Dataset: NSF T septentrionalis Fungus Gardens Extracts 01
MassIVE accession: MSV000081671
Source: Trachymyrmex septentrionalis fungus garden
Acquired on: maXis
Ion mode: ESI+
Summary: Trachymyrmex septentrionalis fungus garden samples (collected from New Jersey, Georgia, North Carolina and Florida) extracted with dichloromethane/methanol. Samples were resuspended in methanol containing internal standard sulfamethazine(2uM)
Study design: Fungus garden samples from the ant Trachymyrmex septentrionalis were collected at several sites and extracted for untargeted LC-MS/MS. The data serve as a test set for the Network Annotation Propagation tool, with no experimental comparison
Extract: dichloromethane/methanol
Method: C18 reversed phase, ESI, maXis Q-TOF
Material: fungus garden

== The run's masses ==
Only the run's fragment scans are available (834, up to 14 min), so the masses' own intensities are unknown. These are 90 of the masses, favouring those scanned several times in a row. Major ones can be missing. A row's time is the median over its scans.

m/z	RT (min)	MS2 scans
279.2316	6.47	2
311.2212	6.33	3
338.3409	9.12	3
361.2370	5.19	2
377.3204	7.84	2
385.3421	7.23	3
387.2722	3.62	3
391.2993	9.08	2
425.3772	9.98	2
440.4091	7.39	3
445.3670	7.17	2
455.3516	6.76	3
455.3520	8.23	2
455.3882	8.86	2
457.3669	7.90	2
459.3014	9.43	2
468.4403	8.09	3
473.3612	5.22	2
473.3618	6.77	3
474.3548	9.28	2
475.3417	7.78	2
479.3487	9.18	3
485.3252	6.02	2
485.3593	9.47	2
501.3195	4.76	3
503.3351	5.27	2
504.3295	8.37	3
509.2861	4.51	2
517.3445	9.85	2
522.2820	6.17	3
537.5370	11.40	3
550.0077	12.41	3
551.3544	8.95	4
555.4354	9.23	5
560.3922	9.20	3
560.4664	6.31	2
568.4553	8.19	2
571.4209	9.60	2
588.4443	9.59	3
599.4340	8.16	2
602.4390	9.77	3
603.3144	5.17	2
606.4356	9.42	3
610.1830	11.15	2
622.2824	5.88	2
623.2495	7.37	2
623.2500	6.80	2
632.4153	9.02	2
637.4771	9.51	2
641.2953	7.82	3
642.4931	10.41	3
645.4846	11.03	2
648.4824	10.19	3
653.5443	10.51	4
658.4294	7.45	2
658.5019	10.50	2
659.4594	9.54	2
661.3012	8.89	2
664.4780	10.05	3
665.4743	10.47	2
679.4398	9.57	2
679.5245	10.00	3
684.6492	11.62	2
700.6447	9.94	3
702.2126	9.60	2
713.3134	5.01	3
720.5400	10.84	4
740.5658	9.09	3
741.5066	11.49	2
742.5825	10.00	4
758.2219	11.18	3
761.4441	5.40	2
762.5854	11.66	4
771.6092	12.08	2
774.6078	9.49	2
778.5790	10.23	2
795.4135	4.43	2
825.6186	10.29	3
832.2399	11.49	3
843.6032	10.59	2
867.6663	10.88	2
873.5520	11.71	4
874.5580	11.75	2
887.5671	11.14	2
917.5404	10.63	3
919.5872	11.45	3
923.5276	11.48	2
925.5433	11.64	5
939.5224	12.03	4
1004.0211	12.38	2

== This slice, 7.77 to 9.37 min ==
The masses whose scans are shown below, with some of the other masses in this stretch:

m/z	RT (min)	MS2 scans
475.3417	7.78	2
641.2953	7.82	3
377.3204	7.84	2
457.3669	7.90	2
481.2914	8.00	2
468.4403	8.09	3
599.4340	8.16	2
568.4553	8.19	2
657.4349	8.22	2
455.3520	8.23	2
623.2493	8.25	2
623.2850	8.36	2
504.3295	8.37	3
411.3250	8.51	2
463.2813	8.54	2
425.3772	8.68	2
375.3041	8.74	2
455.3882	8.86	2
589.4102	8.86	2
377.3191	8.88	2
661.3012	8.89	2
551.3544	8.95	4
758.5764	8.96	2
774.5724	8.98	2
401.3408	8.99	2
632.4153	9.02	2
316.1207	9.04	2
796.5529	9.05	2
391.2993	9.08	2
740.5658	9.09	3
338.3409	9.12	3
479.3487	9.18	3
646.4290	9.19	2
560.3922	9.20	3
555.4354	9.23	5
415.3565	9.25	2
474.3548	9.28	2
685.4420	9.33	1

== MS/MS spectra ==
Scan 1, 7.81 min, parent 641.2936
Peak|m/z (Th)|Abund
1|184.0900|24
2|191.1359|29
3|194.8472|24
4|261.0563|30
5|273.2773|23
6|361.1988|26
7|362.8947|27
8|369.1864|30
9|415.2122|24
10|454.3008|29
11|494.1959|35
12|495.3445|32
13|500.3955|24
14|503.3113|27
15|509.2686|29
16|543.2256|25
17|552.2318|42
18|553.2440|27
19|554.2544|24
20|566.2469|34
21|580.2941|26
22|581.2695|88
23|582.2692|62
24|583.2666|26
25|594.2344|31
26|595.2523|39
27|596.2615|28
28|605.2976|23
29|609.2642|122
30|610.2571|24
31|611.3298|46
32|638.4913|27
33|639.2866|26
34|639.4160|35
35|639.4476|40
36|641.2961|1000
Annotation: Losses from the precursor: C2H6O to 595.2523. No confident formula. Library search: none.

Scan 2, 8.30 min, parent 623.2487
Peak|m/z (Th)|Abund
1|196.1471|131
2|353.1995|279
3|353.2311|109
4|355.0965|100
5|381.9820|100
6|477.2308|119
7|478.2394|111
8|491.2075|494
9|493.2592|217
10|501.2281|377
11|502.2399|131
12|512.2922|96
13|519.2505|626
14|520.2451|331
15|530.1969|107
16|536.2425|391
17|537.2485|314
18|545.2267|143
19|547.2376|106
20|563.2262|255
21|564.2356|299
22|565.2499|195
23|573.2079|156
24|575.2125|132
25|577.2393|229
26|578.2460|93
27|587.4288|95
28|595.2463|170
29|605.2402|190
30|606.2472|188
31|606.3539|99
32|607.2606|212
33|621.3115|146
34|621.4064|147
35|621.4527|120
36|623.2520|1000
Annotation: Best ion formula, uncertain: C35H35N4O7+.
Possible structures for C35H34N4O7 [M+H]+ (probability): CCC1=C(C)c2cc3nc(cc4[nH]c(c5c6[nH]c(cc1n2)c(C)c6C(=O)OC5=O)C(CCC(=O)OC)C4C)C(C)=C3C=CC(=O)O, p=14%; not listed, p=86%
Fragment ions: 353.1995 C25H25N2+; 477.2308 C32H31NO3+•; 478.2394 C32H32NO3+; 491.2075 C30H27N4O3+; 493.2592 C31H33N4O2+; 530.1969 C34H28NO5+ loss of CH7N3O2; 536.2425 C34H34NO5+ loss of CHN3O2; 537.2485 C32H33N4O4+ loss of C3H2O3; 545.2267 C31H33N2O7+ loss of C4H2N2; 563.2262 C33H31N4O5+ loss of C2H4O2; 605.2402 C35H33N4O6+ loss of H2O; 606.2472 C35H34N4O6+•; 623.2520 C35H35N4O7+ precursor

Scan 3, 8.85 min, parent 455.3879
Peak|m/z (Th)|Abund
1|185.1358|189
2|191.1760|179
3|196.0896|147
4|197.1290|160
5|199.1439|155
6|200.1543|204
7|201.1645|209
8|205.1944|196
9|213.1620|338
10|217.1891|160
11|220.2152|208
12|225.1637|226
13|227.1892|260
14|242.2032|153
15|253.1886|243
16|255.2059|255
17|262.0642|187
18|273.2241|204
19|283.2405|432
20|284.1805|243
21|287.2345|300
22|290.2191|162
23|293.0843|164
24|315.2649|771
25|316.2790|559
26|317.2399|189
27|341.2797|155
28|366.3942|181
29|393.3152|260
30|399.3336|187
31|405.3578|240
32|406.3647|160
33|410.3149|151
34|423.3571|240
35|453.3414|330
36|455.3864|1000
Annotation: Best ion formula, uncertain: C31H51O2+. Much of the strong signal is not assigned to this ion.

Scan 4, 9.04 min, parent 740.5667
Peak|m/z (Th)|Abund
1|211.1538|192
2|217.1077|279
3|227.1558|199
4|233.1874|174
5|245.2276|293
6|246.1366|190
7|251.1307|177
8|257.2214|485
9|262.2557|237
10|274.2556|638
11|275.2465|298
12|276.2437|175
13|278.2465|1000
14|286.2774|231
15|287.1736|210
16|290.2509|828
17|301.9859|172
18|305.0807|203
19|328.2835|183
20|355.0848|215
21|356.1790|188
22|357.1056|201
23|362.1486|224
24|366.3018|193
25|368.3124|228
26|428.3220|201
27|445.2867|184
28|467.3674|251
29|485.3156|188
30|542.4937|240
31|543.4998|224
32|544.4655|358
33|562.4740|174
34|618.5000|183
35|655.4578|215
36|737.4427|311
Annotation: Tentatively the lipid HexCer 36:3;O3 (C42H77NO9, [M+H]+).

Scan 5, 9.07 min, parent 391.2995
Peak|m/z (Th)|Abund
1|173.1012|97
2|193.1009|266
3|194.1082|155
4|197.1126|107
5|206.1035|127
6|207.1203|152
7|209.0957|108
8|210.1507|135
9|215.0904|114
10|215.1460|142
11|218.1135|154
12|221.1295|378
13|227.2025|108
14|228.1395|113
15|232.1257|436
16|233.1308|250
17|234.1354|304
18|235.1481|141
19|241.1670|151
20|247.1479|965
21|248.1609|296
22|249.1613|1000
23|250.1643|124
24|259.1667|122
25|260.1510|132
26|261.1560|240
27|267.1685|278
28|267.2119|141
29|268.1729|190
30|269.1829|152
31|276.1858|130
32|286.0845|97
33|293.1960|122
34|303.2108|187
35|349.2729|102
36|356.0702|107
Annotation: Best ion formula, uncertain: C28H39O+. This scan alone may not settle the call. Much of the strong signal is not assigned to this ion.

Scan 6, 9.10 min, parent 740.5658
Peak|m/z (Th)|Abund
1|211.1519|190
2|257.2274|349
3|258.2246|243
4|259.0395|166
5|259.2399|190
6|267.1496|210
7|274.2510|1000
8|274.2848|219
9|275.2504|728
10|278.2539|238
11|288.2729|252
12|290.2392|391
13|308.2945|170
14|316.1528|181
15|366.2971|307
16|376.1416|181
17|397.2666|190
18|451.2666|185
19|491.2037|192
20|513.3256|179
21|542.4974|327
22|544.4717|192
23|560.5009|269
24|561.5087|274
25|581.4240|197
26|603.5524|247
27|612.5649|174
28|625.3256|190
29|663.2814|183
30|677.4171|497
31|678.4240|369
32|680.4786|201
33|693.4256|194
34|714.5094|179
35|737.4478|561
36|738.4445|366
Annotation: Best ion formula, uncertain: C42H78NO9+. This scan alone may not settle the call.

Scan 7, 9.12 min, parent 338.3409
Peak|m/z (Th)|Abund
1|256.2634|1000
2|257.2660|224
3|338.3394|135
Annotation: Likely N-cyclohexylhexadecanamide, CCCCCCCCCCCCCCCC(=O)NC1CCCCC1 or a close isomer (C22H43NO, [M+H]+). Class: Fatty Acyls.
Fragment ions: 256.2634 C16H34NO+ loss of C6H10; 338.3394 C22H44NO+ precursor

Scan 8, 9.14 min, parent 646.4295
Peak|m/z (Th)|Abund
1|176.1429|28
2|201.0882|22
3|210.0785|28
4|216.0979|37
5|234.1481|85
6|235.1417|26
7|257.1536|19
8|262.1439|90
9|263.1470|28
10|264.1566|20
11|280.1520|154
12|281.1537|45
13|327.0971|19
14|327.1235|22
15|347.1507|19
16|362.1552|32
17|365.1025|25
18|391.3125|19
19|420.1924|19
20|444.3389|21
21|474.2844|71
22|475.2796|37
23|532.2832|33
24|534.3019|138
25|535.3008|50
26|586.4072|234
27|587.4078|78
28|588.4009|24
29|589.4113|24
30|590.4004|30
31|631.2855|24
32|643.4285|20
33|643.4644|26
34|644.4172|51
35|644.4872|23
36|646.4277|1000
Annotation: Likely formula C35H61NO8 ([M+Na]+, ion C35H61NNaO8+). This scan alone may not settle the call.
Fragment ions: 176.1429 C12H18N+; 201.0882 C11H14NaO2+; 234.1481 C14H20NO2+; 257.1536 C17H21O2+; 262.1439 C15H20NO3+; 264.1566 C13H23NNaO3+; 280.1520 C13H23NNaO4+; 327.1235 C19H19O5+; 474.2844 C25H41NNaO6+; 534.3019 C27H45NNaO8+; 586.4072 C33H57NNaO6+ loss of C2H4O2; 590.4004 C32H57NNaO7+ loss of C3H4O; 646.4277 C35H61NNaO8+ precursor

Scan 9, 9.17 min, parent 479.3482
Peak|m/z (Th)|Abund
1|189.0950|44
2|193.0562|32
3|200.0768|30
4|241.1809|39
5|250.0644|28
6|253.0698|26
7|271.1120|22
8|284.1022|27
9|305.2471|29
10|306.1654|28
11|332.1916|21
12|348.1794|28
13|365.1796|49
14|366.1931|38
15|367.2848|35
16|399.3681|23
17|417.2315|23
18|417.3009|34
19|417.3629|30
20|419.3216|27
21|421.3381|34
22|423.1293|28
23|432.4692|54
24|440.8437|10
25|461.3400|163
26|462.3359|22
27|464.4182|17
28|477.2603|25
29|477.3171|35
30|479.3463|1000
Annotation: The ion is C30H48NaO3+. This ion alone may not settle the call.

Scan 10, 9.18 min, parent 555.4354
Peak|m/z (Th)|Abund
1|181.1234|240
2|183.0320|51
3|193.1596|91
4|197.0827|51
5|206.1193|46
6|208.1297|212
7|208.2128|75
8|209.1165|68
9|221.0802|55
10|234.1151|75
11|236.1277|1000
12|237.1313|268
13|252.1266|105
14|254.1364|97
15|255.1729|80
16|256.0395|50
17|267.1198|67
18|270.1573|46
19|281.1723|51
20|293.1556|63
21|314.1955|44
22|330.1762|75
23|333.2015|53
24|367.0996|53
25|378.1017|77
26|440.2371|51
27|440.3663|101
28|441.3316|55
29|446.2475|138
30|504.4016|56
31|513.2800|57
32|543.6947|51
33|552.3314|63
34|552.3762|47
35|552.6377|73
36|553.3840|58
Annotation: Likely formula C31H55NO6 ([M+NH4]+, ion C31H59N2O6+). This ion alone may not settle the call.
Fragment ions: 209.1165 C12H17O3+; 221.0802 C12H13O4+; 236.1277 C13H18NO3+; 255.1729 C18H23O+; 314.1955 C16H28NO5+; 333.2015 C15H29N2O6+; 440.3663 C30H48O2+•; 441.3316 C24H45N2O5+

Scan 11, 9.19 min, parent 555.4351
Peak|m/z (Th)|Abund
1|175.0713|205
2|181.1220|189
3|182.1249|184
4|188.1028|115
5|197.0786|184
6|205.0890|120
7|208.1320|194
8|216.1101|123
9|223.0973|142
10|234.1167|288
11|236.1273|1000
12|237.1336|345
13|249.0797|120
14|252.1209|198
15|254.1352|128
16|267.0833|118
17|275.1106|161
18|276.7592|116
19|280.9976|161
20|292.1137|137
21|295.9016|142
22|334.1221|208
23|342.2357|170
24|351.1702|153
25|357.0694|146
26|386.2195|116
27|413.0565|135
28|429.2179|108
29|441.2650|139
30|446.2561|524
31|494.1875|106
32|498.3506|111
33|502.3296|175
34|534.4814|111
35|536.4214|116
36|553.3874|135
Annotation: Best ion formula, uncertain: C31H59N2O6+. This ion alone may not settle the call.

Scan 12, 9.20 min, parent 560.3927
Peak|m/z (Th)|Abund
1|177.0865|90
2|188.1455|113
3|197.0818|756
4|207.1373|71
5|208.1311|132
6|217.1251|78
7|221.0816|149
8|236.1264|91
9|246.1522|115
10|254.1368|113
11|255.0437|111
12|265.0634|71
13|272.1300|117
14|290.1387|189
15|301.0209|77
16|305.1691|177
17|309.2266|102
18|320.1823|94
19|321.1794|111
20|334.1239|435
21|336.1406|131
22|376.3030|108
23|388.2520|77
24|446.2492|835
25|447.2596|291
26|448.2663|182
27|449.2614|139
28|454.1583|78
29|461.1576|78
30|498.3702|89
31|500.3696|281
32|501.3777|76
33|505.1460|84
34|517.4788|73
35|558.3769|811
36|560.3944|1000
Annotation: Appears at about the same time as scan 10, and the two masses fit one molecule, C31H55NO6, as [M+NH4]+ there and [M+Na]+ here. That would make the ion C31H55NNaO6+.
Fragment ions: 207.1373 C13H19O2+; 208.1311 C10H19NNaO2+; 221.0816 C12H13O4+; 236.1264 C11H19NNaO3+; 254.1368 C11H21NNaO4+; 290.1387 C16H20NO4+; 309.2266 C15H33O6+; 320.1823 C16H27NNaO4+; 336.1406 C15H23NNaO6+; 446.2492 C23H37NNaO6+; 447.2596 C23H38NNaO6+•; 448.2663 C23H39NNaO6+; 500.3696 C29H51NNaO4+ loss of C2H4O2; 560.3944 C31H55NNaO6+ precursor

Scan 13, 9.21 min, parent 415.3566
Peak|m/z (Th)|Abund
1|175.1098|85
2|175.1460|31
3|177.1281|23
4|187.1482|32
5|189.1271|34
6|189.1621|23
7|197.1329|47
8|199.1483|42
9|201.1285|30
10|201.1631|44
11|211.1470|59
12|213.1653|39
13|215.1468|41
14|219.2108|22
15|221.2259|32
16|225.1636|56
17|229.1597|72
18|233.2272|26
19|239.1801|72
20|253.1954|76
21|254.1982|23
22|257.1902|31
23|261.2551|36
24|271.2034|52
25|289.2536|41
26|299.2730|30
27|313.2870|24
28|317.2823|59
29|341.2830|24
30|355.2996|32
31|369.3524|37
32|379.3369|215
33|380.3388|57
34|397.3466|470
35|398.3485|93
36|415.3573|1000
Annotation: Likely formula C28H46O2 ([M+H]+, ion C28H47O2+).
Fragment ions: 177.1281 C12H17O+; 187.1482 C14H19+; 189.1271 C13H17O+; 197.1329 C15H17+; 199.1483 C15H19+; 201.1631 C15H21+; 211.1470 C16H19+; 219.2108 C16H27+; 221.2259 C16H29+; 225.1636 C17H21+; 233.2272 C17H29+; 257.1902 C18H25O+; 289.2536 C20H33O+; 299.2730 C22H35+; 317.2823 C22H37O+ loss of C6H10O; 341.2830 C24H37O+ loss of C4H10O; 355.2996 C25H39O+ loss of C3H8O; 369.3524 C27H45+ loss of CH2O2; 379.3369 C28H43+ loss of 2 H2O; 397.3466 C28H45O+ loss of H2O; 415.3573 C28H47O2+ precursor

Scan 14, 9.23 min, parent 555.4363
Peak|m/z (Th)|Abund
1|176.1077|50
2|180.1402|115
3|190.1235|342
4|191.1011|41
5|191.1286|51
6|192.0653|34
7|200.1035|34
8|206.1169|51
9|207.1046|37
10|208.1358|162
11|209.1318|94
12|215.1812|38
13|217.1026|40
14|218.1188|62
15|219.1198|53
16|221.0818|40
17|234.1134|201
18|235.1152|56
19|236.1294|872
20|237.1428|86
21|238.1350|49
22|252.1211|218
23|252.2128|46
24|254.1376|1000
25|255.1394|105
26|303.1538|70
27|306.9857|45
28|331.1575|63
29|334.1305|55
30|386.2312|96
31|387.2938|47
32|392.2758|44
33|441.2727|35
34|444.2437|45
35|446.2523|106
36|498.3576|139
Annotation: Best ion formula, uncertain: C31H59N2O6+. This ion alone may not settle the call.

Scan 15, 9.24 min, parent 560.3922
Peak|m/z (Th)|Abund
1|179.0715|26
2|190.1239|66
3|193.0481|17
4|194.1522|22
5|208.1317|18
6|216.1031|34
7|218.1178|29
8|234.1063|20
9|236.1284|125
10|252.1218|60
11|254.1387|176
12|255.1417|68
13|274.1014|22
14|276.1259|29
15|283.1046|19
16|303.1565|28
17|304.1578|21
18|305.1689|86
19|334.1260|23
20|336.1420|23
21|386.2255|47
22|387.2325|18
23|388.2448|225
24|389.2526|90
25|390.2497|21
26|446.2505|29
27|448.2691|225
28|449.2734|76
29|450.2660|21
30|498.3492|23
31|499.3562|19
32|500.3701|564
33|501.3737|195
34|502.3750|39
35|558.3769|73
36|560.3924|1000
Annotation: Elutes with scan 10, and together they fit one molecule, C31H55NO6, as [M+NH4]+ there and [M+Na]+ here. That would make the ion C31H55NNaO6+.
Fragment ions: 218.1178 C13H16NO2+; 236.1284 C13H18NO3+; 252.1218 C13H18NO4+; 254.1387 C13H20NO4+; 303.1565 C16H24NaO4+; 334.1260 C15H21NNaO6+; 336.1420 C15H23NNaO6+; 388.2448 C21H35NNaO4+; 389.2526 C21H36NNaO4+•; 446.2505 C23H37NNaO6+; 500.3701 C29H51NNaO4+ loss of C2H4O2; 560.3924 C31H55NNaO6+ precursor

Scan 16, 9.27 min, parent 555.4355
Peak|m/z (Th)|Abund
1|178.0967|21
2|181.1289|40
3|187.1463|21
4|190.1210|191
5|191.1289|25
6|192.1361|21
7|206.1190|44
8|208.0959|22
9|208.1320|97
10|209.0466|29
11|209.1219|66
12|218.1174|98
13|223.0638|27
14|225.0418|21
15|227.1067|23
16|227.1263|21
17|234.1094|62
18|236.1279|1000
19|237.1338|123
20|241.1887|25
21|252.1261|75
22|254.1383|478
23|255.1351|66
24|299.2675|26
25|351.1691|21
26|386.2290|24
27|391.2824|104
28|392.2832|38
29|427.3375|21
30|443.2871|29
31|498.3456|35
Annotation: Best ion formula, uncertain: C31H59N2O6+. This ion alone may not settle the call.
Fragment ions: 208.1320 C12H18NO2+; 218.1174 C13H16NO2+; 236.1279 C13H18NO3+; 254.1383 C13H20NO4+

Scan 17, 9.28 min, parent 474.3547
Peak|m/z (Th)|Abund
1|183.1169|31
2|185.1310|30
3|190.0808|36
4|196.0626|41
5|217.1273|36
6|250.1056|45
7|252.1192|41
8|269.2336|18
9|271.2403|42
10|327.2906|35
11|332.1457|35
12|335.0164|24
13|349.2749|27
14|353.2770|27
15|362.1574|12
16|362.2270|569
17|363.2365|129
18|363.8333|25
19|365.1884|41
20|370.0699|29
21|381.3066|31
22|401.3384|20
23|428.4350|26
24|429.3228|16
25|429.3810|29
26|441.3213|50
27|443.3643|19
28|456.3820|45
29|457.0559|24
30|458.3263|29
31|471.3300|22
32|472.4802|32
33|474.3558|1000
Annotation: Best ion formula, uncertain: C29H48NO4+. This scan alone may not settle the call.

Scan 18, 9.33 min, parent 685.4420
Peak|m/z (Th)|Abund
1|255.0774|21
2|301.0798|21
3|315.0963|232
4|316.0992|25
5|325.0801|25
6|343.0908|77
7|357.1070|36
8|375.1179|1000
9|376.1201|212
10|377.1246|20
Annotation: Tentative formulas, best first: C39H61N2O8+, score 0.12. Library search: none.

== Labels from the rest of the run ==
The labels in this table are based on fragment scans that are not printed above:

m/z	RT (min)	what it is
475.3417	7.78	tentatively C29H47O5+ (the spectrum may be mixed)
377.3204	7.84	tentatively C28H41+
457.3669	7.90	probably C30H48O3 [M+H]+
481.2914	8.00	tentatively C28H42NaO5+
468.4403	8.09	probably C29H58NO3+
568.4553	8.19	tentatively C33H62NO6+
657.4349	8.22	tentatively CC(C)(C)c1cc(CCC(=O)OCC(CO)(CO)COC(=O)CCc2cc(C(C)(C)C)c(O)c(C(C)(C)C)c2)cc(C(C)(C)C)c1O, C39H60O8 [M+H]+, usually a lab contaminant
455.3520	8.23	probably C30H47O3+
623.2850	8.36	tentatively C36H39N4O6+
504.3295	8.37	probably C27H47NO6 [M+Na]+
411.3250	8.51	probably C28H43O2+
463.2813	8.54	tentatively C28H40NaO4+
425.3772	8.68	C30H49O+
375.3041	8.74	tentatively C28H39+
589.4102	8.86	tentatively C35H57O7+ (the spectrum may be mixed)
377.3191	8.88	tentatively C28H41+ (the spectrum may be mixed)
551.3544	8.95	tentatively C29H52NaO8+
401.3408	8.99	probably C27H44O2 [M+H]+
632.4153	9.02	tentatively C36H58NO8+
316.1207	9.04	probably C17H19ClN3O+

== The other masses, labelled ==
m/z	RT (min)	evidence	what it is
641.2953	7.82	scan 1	not assigned
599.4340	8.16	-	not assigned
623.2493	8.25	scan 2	tentatively C35H35N4O7+
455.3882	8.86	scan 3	tentatively C31H51O2+ (the spectrum may be mixed)
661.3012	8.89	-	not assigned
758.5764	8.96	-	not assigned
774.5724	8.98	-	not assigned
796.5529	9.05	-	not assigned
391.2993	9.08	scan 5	tentatively C28H39O+ (the spectrum may be mixed)
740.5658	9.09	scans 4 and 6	tentatively HexCer 36:3;O3, C42H77NO9 [M+H]+
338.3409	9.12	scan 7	likely N-cyclohexylhexadecanamide or an isomer, C22H43NO [M+H]+, usually a lab contaminant
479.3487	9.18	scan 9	probably C30H48NaO3+
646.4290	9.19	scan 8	probably C35H61NO8 [M+Na]+
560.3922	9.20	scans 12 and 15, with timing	probably [M+Na]+ of the molecule that gives 555.4354 (C31H55NO6)
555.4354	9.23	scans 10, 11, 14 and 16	probably C31H55NO6 [M+NH4]+
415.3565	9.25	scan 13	probably C28H46O2 [M+H]+
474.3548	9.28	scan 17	tentatively C29H48NO4+
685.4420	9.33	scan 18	not assigned

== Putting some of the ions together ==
- At 9.23 min, 2 masses probably come from one molecule, C31H55NO6: 555.4354 [M+NH4]+ and 560.3922 [M+Na]+.